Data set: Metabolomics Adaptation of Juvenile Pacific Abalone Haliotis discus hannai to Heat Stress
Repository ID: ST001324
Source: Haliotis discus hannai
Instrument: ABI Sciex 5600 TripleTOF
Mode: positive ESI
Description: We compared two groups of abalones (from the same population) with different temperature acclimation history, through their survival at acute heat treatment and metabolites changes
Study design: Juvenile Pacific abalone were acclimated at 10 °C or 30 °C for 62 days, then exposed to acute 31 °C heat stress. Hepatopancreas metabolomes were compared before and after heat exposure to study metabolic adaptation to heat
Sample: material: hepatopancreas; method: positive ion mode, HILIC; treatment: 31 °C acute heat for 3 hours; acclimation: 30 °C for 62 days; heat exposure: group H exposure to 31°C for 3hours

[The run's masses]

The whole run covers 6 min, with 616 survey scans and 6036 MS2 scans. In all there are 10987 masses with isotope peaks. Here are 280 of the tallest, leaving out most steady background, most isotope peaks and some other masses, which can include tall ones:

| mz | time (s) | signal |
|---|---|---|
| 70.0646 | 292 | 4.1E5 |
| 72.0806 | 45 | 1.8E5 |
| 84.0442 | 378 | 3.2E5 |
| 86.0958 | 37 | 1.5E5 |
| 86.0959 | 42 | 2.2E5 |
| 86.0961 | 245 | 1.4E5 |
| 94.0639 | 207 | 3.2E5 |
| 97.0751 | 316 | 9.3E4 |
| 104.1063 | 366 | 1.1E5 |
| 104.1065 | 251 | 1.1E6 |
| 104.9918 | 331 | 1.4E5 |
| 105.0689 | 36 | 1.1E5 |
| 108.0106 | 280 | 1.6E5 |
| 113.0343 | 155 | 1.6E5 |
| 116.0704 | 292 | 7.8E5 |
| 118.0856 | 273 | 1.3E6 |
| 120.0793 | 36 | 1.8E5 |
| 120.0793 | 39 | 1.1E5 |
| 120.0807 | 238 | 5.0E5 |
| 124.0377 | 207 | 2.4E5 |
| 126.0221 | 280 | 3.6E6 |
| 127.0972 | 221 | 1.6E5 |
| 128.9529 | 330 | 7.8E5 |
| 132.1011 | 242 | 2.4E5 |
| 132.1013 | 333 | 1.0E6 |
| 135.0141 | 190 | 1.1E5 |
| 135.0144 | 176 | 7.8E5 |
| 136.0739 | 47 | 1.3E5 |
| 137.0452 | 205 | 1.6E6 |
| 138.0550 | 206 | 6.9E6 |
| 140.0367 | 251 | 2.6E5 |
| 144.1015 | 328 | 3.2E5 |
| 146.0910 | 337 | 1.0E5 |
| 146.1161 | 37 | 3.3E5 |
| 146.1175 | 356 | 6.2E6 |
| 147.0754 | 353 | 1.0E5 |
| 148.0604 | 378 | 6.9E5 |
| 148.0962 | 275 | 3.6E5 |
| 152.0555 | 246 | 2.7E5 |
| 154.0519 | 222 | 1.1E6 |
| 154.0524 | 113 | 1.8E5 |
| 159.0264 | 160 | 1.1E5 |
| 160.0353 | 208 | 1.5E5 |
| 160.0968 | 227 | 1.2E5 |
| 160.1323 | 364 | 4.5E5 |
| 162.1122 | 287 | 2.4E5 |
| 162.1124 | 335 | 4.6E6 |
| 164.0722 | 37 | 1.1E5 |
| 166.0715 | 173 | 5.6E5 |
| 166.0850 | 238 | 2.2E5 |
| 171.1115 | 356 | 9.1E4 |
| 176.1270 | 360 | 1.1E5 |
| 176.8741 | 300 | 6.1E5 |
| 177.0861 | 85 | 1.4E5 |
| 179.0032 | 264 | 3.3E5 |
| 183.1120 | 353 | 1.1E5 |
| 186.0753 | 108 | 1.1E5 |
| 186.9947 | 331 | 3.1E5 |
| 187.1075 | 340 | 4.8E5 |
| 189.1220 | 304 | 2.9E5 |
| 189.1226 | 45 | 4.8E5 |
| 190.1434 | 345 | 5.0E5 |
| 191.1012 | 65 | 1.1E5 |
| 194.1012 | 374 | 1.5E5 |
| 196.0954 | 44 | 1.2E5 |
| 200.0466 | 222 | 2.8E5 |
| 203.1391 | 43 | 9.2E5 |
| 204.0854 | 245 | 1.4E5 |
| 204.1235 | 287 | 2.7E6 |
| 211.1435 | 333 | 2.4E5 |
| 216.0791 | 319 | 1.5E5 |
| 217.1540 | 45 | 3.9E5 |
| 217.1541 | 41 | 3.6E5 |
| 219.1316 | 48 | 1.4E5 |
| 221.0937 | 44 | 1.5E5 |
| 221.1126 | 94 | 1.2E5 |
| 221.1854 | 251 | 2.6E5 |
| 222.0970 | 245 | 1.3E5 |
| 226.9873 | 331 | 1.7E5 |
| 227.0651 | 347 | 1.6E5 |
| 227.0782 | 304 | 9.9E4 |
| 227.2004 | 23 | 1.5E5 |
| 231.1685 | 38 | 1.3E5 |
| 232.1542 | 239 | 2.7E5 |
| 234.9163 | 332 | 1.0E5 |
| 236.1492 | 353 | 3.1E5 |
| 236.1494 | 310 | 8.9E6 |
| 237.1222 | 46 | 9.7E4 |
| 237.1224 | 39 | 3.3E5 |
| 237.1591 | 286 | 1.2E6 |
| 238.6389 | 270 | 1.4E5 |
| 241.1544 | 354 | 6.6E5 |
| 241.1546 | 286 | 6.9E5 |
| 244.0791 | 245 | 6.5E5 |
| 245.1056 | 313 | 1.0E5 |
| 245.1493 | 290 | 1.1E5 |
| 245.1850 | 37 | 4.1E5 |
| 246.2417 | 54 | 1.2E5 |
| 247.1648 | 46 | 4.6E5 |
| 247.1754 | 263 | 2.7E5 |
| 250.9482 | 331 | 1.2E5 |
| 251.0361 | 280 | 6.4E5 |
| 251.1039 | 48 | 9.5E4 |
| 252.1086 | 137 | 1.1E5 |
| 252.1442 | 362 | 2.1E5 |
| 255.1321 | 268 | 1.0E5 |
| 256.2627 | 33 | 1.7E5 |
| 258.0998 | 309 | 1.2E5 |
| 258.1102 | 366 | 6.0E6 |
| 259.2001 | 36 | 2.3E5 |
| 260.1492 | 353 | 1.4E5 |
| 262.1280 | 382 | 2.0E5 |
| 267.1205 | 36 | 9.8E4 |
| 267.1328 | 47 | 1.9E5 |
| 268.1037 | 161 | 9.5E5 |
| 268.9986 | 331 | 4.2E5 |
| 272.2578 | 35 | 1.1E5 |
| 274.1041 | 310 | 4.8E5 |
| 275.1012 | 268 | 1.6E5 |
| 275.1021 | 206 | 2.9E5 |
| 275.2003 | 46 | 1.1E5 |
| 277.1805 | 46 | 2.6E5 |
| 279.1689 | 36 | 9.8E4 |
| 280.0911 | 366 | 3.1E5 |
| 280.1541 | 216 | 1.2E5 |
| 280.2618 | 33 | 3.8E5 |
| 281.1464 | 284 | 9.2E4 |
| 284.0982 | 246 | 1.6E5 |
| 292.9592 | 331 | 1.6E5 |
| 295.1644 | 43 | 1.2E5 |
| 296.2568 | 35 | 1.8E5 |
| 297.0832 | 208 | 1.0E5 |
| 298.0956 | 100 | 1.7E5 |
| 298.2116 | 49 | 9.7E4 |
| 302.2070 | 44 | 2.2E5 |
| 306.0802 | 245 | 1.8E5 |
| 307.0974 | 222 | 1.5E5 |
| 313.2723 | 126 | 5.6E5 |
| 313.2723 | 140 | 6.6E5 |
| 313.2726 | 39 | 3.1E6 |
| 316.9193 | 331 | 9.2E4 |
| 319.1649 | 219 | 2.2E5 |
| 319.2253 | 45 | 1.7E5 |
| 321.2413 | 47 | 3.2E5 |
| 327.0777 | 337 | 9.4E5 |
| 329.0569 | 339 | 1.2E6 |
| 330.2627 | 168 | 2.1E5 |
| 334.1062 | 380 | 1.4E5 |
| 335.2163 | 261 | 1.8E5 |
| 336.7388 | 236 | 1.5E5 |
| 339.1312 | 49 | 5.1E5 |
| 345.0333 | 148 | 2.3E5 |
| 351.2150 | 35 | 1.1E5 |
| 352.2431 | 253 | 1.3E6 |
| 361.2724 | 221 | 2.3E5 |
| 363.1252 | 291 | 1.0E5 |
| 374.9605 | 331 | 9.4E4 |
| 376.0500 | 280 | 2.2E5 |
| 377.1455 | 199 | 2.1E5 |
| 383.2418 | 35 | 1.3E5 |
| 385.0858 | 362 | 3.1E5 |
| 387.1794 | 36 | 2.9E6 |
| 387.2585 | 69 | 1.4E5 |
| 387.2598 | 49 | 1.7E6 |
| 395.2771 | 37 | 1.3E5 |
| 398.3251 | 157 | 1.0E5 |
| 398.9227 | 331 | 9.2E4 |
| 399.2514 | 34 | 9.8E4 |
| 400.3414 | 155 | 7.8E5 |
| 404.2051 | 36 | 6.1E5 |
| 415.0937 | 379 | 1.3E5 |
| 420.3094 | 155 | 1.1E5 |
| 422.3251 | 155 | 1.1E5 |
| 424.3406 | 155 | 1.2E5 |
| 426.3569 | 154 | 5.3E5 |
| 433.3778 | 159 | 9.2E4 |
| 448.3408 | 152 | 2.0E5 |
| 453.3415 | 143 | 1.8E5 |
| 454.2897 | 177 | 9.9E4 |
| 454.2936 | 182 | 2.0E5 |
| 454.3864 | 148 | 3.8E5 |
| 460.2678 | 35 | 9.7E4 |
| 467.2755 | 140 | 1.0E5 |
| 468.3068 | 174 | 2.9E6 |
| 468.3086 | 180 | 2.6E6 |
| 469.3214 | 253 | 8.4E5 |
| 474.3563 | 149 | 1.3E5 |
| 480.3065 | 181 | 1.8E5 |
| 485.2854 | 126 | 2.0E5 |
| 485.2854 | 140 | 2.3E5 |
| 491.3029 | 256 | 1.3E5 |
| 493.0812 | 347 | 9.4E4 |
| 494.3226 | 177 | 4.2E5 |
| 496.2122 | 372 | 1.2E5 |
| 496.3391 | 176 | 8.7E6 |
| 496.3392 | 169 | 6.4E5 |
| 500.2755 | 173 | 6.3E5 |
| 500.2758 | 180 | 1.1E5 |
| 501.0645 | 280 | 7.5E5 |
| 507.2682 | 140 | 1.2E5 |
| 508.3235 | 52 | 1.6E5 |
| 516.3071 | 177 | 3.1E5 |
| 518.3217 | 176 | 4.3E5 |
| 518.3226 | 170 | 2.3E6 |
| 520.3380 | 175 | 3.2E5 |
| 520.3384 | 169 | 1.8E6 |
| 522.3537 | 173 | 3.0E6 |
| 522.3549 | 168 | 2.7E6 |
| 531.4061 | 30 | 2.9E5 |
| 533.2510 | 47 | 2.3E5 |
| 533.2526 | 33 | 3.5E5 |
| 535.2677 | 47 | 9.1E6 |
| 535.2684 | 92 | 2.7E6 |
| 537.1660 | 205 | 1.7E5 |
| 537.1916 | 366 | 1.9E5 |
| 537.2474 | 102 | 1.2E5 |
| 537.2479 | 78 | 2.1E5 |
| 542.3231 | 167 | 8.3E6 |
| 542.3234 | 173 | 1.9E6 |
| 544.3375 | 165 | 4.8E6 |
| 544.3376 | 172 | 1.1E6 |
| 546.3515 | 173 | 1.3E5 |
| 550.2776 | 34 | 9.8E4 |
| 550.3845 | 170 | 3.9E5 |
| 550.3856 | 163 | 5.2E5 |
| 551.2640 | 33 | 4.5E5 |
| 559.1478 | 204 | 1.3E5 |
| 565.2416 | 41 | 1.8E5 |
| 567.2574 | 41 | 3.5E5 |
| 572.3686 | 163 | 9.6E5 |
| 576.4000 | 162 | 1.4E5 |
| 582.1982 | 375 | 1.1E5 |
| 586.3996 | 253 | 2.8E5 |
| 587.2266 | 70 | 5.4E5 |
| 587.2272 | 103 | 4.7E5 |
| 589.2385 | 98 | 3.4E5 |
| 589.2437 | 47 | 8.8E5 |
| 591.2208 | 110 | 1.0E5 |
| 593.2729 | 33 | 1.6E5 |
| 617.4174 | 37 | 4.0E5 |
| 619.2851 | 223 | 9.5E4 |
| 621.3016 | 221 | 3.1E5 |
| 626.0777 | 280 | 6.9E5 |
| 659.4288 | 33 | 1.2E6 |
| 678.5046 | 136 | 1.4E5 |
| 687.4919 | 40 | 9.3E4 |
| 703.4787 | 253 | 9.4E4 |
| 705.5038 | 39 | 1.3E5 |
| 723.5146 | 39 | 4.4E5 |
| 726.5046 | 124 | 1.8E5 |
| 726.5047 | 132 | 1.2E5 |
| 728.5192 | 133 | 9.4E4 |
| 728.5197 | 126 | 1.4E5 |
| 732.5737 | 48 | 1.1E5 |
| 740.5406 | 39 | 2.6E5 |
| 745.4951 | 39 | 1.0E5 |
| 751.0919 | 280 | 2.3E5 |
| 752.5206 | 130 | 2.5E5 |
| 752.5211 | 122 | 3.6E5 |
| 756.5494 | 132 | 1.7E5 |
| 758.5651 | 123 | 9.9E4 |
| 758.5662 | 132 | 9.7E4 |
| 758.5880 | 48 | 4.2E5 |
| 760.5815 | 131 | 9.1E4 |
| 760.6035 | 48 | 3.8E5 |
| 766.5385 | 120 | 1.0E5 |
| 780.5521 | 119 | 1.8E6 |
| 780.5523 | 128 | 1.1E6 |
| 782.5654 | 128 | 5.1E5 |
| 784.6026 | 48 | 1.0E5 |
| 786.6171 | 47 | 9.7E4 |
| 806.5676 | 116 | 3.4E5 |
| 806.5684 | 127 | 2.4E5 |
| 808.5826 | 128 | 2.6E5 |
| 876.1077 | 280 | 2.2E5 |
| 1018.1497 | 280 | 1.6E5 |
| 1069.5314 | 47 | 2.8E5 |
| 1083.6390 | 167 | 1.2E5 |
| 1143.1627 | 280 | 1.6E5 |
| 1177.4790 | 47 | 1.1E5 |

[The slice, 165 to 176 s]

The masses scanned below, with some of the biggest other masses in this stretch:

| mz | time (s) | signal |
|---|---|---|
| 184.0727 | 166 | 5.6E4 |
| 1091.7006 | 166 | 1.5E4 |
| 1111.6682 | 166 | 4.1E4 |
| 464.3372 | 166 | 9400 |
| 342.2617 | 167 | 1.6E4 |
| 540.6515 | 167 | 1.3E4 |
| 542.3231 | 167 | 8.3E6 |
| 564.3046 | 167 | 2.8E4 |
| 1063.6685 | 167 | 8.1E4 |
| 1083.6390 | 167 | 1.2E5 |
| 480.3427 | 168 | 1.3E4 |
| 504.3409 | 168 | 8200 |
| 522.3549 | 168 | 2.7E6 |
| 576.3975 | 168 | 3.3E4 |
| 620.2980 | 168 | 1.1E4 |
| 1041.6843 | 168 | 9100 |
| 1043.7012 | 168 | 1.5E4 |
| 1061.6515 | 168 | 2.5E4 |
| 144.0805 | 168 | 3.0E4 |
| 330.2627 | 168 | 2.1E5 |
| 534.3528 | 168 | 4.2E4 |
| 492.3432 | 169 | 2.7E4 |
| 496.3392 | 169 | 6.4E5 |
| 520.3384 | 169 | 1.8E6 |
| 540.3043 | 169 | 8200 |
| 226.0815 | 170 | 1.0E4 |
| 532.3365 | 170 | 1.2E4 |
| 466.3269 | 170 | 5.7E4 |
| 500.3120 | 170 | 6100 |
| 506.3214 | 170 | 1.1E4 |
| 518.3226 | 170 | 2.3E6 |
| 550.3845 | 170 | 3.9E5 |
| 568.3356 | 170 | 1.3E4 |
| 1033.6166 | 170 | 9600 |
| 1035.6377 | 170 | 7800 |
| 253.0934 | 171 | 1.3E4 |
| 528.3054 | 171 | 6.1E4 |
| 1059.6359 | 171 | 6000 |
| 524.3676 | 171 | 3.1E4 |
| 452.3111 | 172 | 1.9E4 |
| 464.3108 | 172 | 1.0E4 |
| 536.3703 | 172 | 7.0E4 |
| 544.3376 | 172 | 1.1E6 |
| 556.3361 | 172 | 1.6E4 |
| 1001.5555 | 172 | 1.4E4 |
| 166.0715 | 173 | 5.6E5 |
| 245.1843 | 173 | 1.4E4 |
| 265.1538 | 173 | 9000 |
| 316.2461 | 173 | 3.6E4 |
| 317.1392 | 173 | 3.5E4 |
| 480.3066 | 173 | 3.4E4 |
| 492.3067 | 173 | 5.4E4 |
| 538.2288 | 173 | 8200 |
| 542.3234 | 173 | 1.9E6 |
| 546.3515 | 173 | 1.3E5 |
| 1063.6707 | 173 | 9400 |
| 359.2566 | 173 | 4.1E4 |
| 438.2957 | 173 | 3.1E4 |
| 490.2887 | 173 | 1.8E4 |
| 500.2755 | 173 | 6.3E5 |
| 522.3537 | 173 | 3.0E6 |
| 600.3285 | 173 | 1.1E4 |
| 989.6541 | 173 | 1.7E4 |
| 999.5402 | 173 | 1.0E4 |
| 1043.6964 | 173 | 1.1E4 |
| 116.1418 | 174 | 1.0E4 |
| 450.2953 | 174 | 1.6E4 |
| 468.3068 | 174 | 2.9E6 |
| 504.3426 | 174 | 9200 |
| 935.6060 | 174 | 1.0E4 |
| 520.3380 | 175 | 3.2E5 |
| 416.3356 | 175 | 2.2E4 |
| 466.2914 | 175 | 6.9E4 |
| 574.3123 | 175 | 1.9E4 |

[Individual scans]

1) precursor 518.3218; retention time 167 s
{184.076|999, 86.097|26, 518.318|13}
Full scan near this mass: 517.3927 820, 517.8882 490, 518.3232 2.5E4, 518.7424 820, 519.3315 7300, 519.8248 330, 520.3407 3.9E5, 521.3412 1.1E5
Ion formula C24H50NNaO7P+; adduct and structure open. Another ion of the same compound would help confirm this. (p = 0.96)

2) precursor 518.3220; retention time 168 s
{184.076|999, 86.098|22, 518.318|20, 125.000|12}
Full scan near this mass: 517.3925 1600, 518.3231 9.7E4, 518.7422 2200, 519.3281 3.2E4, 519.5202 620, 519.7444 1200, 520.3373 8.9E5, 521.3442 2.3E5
Ion formula C24H50NNaO7P+; adduct and structure open. Another ion of the same compound would help confirm this. (p = 0.96)

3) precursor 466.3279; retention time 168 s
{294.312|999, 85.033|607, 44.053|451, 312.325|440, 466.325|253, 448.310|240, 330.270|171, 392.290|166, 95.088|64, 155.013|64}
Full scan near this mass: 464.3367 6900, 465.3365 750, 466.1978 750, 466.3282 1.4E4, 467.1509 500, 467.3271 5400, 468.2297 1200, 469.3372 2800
Ion formula probably C23H49NO6P+.

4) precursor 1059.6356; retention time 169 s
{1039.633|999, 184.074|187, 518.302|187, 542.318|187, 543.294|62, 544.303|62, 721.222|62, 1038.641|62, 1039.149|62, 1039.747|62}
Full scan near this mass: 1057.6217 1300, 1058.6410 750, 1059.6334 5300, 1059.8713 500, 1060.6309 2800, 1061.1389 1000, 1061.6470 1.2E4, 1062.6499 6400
Ion formula probably C54H97N2O14P2+. Another ion of the same compound would help confirm this.

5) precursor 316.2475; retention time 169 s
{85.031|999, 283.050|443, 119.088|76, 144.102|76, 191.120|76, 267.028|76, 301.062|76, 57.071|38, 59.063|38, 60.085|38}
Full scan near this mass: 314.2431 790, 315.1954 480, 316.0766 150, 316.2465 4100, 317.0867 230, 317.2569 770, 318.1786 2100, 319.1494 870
Ion formula C17H34NO4+; adduct and structure open. Some main peaks are unassigned, so the spectrum may be mixed.

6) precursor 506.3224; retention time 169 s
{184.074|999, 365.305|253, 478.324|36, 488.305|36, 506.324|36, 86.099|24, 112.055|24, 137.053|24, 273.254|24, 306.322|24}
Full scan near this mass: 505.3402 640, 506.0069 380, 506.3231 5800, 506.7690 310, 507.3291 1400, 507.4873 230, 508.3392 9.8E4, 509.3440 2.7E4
Ion formula probably C25H49NO7P+. (p = 0.65).
Annotated peaks:
  184.074: C5H15NO4P+
  365.305: C23H41O3+
  506.324: C25H49NO7P+ (precursor)

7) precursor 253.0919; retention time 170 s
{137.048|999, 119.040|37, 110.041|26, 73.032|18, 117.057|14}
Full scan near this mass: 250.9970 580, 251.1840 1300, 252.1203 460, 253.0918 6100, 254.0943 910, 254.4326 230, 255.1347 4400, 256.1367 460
[M+H]+, C10H12N4O4, O=c1[nH]cnc2c1ncn2C1CC(O)C(CO)O1, Deoxyinosine [level 2].
Annotated peaks:
  117.057: C5H9O3+ from *C1CC(O)C(CO)O1

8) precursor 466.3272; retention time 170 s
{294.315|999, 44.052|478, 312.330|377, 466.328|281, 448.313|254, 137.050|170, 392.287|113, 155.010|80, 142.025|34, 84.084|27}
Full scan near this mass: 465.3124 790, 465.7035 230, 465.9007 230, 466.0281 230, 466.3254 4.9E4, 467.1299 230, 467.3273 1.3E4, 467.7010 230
Ion formula probably C23H49NO6P+. This scan alone may not settle the call.

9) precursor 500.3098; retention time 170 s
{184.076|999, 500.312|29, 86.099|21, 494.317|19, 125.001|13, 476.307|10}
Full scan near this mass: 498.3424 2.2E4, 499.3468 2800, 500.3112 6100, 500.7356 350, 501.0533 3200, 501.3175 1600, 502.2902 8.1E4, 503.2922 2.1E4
Unassigned.

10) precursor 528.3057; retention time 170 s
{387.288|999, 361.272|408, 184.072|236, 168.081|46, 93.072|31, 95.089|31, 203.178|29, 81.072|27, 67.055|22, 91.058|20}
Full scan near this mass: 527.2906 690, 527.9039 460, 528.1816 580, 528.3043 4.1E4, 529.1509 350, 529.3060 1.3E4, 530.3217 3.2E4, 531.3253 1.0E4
Ion formula C27H47NO7P+; adduct and structure open. (p = 0.96)

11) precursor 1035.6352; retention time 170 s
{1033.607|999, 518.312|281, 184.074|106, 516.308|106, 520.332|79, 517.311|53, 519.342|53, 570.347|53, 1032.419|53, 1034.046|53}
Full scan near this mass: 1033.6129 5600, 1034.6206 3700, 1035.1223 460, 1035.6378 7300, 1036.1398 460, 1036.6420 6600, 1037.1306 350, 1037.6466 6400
Ion formula C52H97N2O14P2+; adduct and structure open. Another ion of the same compound would help confirm this.

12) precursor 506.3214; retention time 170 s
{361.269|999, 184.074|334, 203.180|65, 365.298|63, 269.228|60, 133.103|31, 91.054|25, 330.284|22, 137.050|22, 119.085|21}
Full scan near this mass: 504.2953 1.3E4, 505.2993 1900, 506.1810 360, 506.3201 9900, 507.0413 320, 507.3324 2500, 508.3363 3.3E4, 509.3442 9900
Ion formula C25H49NO7P+; adduct and structure open. This scan alone may not settle the call. (p = 0.97).
Annotated peaks:
  184.074: C5H15NO4P+
  203.180: C15H23+
  269.228: C20H29+

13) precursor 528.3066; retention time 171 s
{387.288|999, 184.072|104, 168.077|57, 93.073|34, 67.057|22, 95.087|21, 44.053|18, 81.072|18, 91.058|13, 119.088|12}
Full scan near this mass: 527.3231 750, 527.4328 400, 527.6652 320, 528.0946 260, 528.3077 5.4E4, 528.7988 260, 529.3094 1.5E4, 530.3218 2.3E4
Ion formula C27H47NO7P+; adduct and structure open. (p = 0.96)

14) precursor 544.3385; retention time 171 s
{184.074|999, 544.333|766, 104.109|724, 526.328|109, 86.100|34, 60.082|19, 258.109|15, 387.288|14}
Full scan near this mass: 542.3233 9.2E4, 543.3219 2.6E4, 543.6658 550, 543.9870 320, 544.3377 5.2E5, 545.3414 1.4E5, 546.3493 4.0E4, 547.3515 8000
lysophosphatidylcholine; LPC 20:4; C28H50NO7P; [M+H]+.
Annotated peaks:
  104.109: C5H14NO+
  184.074: C5H15NO4P+

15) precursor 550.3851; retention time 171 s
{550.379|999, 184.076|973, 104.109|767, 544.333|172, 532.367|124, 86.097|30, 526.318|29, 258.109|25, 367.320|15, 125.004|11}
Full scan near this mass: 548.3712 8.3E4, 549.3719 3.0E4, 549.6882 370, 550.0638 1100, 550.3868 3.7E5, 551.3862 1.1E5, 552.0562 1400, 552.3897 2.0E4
[M+H]+ of LPC 20:1, C28H56NO7P (rule-based lipid annotation). The chain is known only by its carbons and double bonds.
Annotated peaks:
  104.109: C5H14NO+

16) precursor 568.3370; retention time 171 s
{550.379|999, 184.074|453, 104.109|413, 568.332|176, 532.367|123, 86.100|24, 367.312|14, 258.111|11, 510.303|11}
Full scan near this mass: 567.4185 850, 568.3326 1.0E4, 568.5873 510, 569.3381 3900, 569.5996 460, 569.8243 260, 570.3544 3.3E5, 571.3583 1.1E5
[M+H]+ of LPC 22:6, C30H50NO7P (rule-based lipid annotation). Double-bond position and branching are not determined.
Annotated peaks:
  104.109: C5H14NO+
  184.074: C5H15NO4P+

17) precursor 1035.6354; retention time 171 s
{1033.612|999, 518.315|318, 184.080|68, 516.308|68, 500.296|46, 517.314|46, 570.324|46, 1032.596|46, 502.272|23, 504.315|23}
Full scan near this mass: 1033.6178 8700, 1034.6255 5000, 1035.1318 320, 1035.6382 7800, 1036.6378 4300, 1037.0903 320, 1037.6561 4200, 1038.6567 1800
Ion formula C52H97N2O14P2+; adduct and structure open. Another ion of the same compound would help confirm this.

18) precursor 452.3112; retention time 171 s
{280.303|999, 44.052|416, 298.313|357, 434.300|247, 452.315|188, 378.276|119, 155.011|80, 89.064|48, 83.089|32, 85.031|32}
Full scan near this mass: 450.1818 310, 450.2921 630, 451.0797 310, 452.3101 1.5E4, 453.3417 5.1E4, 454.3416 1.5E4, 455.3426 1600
Probably LPE O-17:1, C22H46NO6P, as [M+H]+. (p = 0.83).
Annotated peaks:
  155.011: C3H8O5P+
  280.303: C19H38N+
  298.313: C19H40NO+
  452.315: C22H47NO6P+ (precursor)

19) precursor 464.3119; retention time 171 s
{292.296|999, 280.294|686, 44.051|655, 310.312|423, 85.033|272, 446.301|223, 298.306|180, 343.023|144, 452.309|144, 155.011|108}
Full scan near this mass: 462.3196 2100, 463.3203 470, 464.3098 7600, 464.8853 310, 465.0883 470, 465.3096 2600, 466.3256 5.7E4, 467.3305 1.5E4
Ion formula probably C23H47NO6P+. This scan alone may not settle the call.

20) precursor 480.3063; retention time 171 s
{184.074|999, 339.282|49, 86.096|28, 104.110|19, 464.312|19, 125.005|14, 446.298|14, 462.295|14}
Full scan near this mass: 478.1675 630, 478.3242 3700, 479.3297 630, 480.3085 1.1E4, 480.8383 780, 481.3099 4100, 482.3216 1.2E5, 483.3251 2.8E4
[M+H]+ of C23H46NO7P. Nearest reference: LPC 15:1; the fit is partial.
Annotated peaks:
  86.096: C5H12N+
  184.074: C5H15NO4P+

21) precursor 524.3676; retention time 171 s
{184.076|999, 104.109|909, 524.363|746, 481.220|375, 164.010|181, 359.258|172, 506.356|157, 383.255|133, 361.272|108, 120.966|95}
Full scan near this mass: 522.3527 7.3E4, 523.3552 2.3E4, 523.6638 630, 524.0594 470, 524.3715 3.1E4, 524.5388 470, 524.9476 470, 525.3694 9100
LPC 18:0, C26H54NO7P, [M+H]+; lysophosphatidylcholine by its class-specific fragments. The spectrum gives chain length, not branching or attachment site.
Annotated peaks:
  104.109: C5H14NO+
  164.010: C4H7NO4P+
  359.258: C23H35O3+
  383.255: C18H40O6P+

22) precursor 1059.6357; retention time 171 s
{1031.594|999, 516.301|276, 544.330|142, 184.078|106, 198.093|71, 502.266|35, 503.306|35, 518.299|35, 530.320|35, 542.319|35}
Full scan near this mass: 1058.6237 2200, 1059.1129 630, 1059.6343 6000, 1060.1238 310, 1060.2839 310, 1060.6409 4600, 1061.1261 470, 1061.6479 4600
Ion formula probably C54H97N2O14P2+. Another ion of the same compound would help confirm this.

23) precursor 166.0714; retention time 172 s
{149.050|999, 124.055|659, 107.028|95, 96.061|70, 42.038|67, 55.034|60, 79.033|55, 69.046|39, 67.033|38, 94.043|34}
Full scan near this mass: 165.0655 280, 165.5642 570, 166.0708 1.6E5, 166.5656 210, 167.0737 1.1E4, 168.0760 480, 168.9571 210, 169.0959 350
Ion formula C6H8N5O+; adduct and structure open. This scan alone may not settle the call. Some main peaks are unassigned, so the spectrum may be mixed.

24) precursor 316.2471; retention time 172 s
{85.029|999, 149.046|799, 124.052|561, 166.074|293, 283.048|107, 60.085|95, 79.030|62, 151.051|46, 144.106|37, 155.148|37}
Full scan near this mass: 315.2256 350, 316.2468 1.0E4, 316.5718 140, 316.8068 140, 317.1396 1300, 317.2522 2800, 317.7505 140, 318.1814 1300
Ion formula C17H34NO4+; adduct and structure open. (p = 0.93).
Annotated peaks:
  85.029: C4H5O2+

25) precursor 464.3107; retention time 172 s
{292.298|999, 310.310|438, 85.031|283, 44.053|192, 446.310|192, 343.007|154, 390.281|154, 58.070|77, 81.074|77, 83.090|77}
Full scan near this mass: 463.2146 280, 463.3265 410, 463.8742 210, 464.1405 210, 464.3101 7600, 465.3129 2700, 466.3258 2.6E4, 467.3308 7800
Ion formula probably C23H47NO6P+.

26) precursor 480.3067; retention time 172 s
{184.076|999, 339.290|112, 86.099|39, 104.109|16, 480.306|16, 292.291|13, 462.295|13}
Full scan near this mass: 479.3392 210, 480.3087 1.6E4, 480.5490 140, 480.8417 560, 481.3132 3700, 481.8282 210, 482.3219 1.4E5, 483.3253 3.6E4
Neutral losses: C2H8NO4P to 339.290. Tentative formulas, best first: C25H42N3O6+, score 0.34. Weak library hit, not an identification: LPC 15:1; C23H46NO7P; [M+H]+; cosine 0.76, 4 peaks.

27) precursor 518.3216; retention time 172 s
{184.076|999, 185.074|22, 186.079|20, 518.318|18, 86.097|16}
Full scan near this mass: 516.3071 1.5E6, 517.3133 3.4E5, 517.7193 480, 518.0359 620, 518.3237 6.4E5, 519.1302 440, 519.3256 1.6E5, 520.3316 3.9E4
Ion formula C24H50NNaO7P+; adduct and structure open. (p = 0.97) Class: Glycerophospholipids. Another ion of the same compound would help confirm this.

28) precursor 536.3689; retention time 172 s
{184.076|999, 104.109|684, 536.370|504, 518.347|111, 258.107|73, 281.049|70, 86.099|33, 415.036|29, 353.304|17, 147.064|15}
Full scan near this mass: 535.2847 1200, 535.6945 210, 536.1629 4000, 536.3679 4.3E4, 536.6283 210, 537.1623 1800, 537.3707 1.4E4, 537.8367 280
Lipid: LPC 19:1 (C27H54NO7P, [M+H]+). The chain is known only by its carbons and double bonds.
Annotated peaks:
  104.109: C5H14NO+
  536.370: C27H55NO7P+ (precursor)

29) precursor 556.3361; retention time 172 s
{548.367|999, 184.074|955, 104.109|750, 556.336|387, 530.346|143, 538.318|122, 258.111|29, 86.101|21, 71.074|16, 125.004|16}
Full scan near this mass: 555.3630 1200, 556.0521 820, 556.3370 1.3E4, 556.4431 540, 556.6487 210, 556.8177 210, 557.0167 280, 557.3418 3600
Ion formula C27H52NNaO7P+; adduct and structure open. (p = 0.96). Class: Glycerophospholipids. Another ion of the same compound would help confirm this.
Annotated peaks:
  104.109: C5H14NO+
  556.336: C27H52NNaO7P+ (precursor)

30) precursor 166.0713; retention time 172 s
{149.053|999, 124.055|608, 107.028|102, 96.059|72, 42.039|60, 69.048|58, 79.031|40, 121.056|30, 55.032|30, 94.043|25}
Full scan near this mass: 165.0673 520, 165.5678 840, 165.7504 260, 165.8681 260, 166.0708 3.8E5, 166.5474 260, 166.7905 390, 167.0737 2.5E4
Ion formula C6H8N5O+; adduct and structure open. Some main peaks are unassigned, so the spectrum may be mixed.

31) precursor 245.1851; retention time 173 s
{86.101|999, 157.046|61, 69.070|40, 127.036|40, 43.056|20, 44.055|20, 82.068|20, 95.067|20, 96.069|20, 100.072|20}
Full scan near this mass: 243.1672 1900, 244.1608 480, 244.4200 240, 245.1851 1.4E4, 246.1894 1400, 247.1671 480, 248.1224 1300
Ion formula probably C12H25N2O3+. The call may need more than this one scan. Some main peaks are unassigned, so the spectrum may be mixed.

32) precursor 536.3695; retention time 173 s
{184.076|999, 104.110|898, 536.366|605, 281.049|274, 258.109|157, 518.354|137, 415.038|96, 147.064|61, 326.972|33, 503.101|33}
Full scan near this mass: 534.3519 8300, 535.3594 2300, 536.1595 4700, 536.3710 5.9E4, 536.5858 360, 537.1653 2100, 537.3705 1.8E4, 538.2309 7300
LPC 19:1, C27H54NO7P, [M+H]+ (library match). Double-bond position and branching are not determined.

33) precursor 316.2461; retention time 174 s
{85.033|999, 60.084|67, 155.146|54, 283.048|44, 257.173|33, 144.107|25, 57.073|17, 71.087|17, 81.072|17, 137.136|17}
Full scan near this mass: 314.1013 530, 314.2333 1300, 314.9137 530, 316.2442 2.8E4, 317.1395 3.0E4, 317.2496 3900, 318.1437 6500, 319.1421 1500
Ion formula C17H34NO4+; adduct and structure open. This scan alone may not settle the call. Some main peaks are unassigned, so the spectrum may be mixed.

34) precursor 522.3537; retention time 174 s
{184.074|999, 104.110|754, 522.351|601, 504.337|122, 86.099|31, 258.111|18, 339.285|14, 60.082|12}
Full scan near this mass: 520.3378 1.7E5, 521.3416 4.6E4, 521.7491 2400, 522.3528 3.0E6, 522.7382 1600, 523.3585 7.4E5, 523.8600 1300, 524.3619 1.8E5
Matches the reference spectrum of LPC 18:1: C26H52NO7P, ion [M+H]+.
Annotated peaks:
  60.082: C3H10N+
  86.099: C5H12N+
  184.074: C5H15NO4P+
  258.111: C8H21NO6P+

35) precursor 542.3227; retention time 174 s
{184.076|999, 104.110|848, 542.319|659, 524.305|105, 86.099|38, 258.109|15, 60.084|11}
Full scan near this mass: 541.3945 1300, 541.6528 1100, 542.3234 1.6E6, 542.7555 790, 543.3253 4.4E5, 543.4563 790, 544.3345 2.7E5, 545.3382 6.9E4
LPC 20:5, C28H48NO7P, [M+H]+ (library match).
Annotated peaks:
  86.099: C5H12N+

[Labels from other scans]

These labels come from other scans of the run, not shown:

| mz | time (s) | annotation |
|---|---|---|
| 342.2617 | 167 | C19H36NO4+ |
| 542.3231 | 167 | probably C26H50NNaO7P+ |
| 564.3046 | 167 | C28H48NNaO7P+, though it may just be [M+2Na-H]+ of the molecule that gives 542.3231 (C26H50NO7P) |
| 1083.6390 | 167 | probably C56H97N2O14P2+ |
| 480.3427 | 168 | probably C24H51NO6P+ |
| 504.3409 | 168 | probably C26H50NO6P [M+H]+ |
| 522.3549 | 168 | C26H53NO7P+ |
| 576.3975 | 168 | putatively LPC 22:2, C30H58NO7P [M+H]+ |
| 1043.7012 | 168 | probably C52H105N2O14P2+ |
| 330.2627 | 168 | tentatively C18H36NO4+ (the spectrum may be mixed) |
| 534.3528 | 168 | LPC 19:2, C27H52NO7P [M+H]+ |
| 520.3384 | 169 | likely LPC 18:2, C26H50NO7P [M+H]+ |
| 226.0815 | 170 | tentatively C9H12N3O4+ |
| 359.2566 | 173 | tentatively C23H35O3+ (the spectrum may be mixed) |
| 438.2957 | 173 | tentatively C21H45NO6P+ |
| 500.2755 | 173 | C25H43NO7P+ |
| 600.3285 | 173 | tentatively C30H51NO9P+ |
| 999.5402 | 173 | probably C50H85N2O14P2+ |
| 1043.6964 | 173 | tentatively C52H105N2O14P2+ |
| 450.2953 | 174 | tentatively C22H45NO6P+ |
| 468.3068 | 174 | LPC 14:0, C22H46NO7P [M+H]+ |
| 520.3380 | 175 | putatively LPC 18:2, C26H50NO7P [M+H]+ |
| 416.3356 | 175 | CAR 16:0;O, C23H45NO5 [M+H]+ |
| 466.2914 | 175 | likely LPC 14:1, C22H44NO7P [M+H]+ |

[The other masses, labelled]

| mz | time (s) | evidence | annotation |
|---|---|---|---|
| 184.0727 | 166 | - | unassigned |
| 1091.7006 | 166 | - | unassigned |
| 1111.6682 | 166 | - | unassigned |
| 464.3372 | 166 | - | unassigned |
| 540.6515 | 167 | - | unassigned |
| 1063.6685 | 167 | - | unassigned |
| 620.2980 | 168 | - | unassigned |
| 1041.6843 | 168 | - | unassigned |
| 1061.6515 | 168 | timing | probably [2M+Na]+ of the molecule that gives 520.3384 (likely LPC 18:2) |
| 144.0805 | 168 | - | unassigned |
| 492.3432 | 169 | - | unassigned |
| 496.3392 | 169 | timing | probably [M+H]+ of the molecule that gives 518.3226 (C24H50NO7P) |
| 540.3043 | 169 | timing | probably [M+2Na-H]+ of the molecule that gives 518.3226 (C24H50NO7P) |
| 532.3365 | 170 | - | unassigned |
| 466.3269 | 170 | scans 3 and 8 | tentatively C23H49NO6P+ |
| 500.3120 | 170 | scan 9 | unassigned |
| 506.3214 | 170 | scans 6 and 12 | tentatively C25H49NO7P+ |
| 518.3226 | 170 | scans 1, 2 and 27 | probably C24H50NNaO7P+, which with 496.3392 and 540.3043 fits [M+Na]+ of C24H50NO7P |
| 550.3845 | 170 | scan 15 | LPC 20:1, C28H56NO7P [M+H]+ |
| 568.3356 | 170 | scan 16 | LPC 22:6, C30H50NO7P [M+H]+ |
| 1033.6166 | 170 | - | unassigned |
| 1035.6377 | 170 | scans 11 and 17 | probably C52H97N2O14P2+ |
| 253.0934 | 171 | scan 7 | putatively Deoxyinosine, C10H12N4O4 [M+H]+ |
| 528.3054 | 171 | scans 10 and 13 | C27H47NO7P+ |
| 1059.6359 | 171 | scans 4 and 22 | tentatively C54H97N2O14P2+ |
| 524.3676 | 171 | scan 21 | LPC 18:0, C26H54NO7P [M+H]+ |
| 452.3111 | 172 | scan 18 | likely LPE O-17:1, C22H46NO6P [M+H]+ |
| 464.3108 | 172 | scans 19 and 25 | tentatively C23H47NO6P+ |
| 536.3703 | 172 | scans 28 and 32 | LPC 19:1, C27H54NO7P [M+H]+ |
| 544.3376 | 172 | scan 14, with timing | LPC 20:4, C28H50NO7P [M+H]+, though it may just be [M+Na]+ of the molecule that gives 522.3537 (putatively LPC 18:1) |
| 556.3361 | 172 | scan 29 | probably C27H52NNaO7P+ |
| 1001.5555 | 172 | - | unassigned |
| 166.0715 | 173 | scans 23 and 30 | probably C6H8N5O+ (the spectrum may be mixed) |
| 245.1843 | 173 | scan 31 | tentatively C12H25N2O3+ (the spectrum may be mixed) |
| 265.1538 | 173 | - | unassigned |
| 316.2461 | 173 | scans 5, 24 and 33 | probably C17H34NO4+ (the spectrum may be mixed) |
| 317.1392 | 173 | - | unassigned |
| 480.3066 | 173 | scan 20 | tentatively LPC 15:1 or an isomer, C23H46NO7P [M+H]+ |
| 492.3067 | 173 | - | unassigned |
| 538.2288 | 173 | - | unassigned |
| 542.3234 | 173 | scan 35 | putatively LPC 20:5, C28H48NO7P [M+H]+ |
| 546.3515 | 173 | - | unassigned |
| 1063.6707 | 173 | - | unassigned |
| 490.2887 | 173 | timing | probably [M+Na]+ of the molecule that gives 468.3068 (LPC 14:0) |
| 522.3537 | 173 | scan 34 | putatively LPC 18:1, C26H52NO7P [M+H]+ |
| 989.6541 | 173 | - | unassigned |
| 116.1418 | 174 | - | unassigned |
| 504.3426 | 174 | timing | probably [M+H-H2O]+ of the molecule that gives 522.3537 (putatively LPC 18:1) |
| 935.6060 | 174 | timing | probably [2M+H]+ of the molecule that gives 468.3068 (LPC 14:0) |
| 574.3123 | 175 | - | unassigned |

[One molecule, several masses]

- At 169 s, 2 masses probably come from one molecule, likely LPC 18:2 (C26H50NO7P): 520.3384 [M+H]+ and 1061.6515 [2M+Na]+.
- At 170 s, 3 masses probably come from one molecule, C24H50NO7P: 518.3226 [M+Na]+, 496.3392 [M+H]+ and 540.3043 [M+2Na-H]+.
- At 173 s, 2 masses probably come from one molecule, putatively LPC 18:1 (C26H52NO7P): 522.3537 [M+H]+ and 504.3426 [M+H-H2O]+.
- At 174 s, 3 masses probably come from one molecule, LPC 14:0 (C22H46NO7P): 468.3068 [M+H]+, 490.2887 [M+Na]+ and 935.6060 [2M+H]+.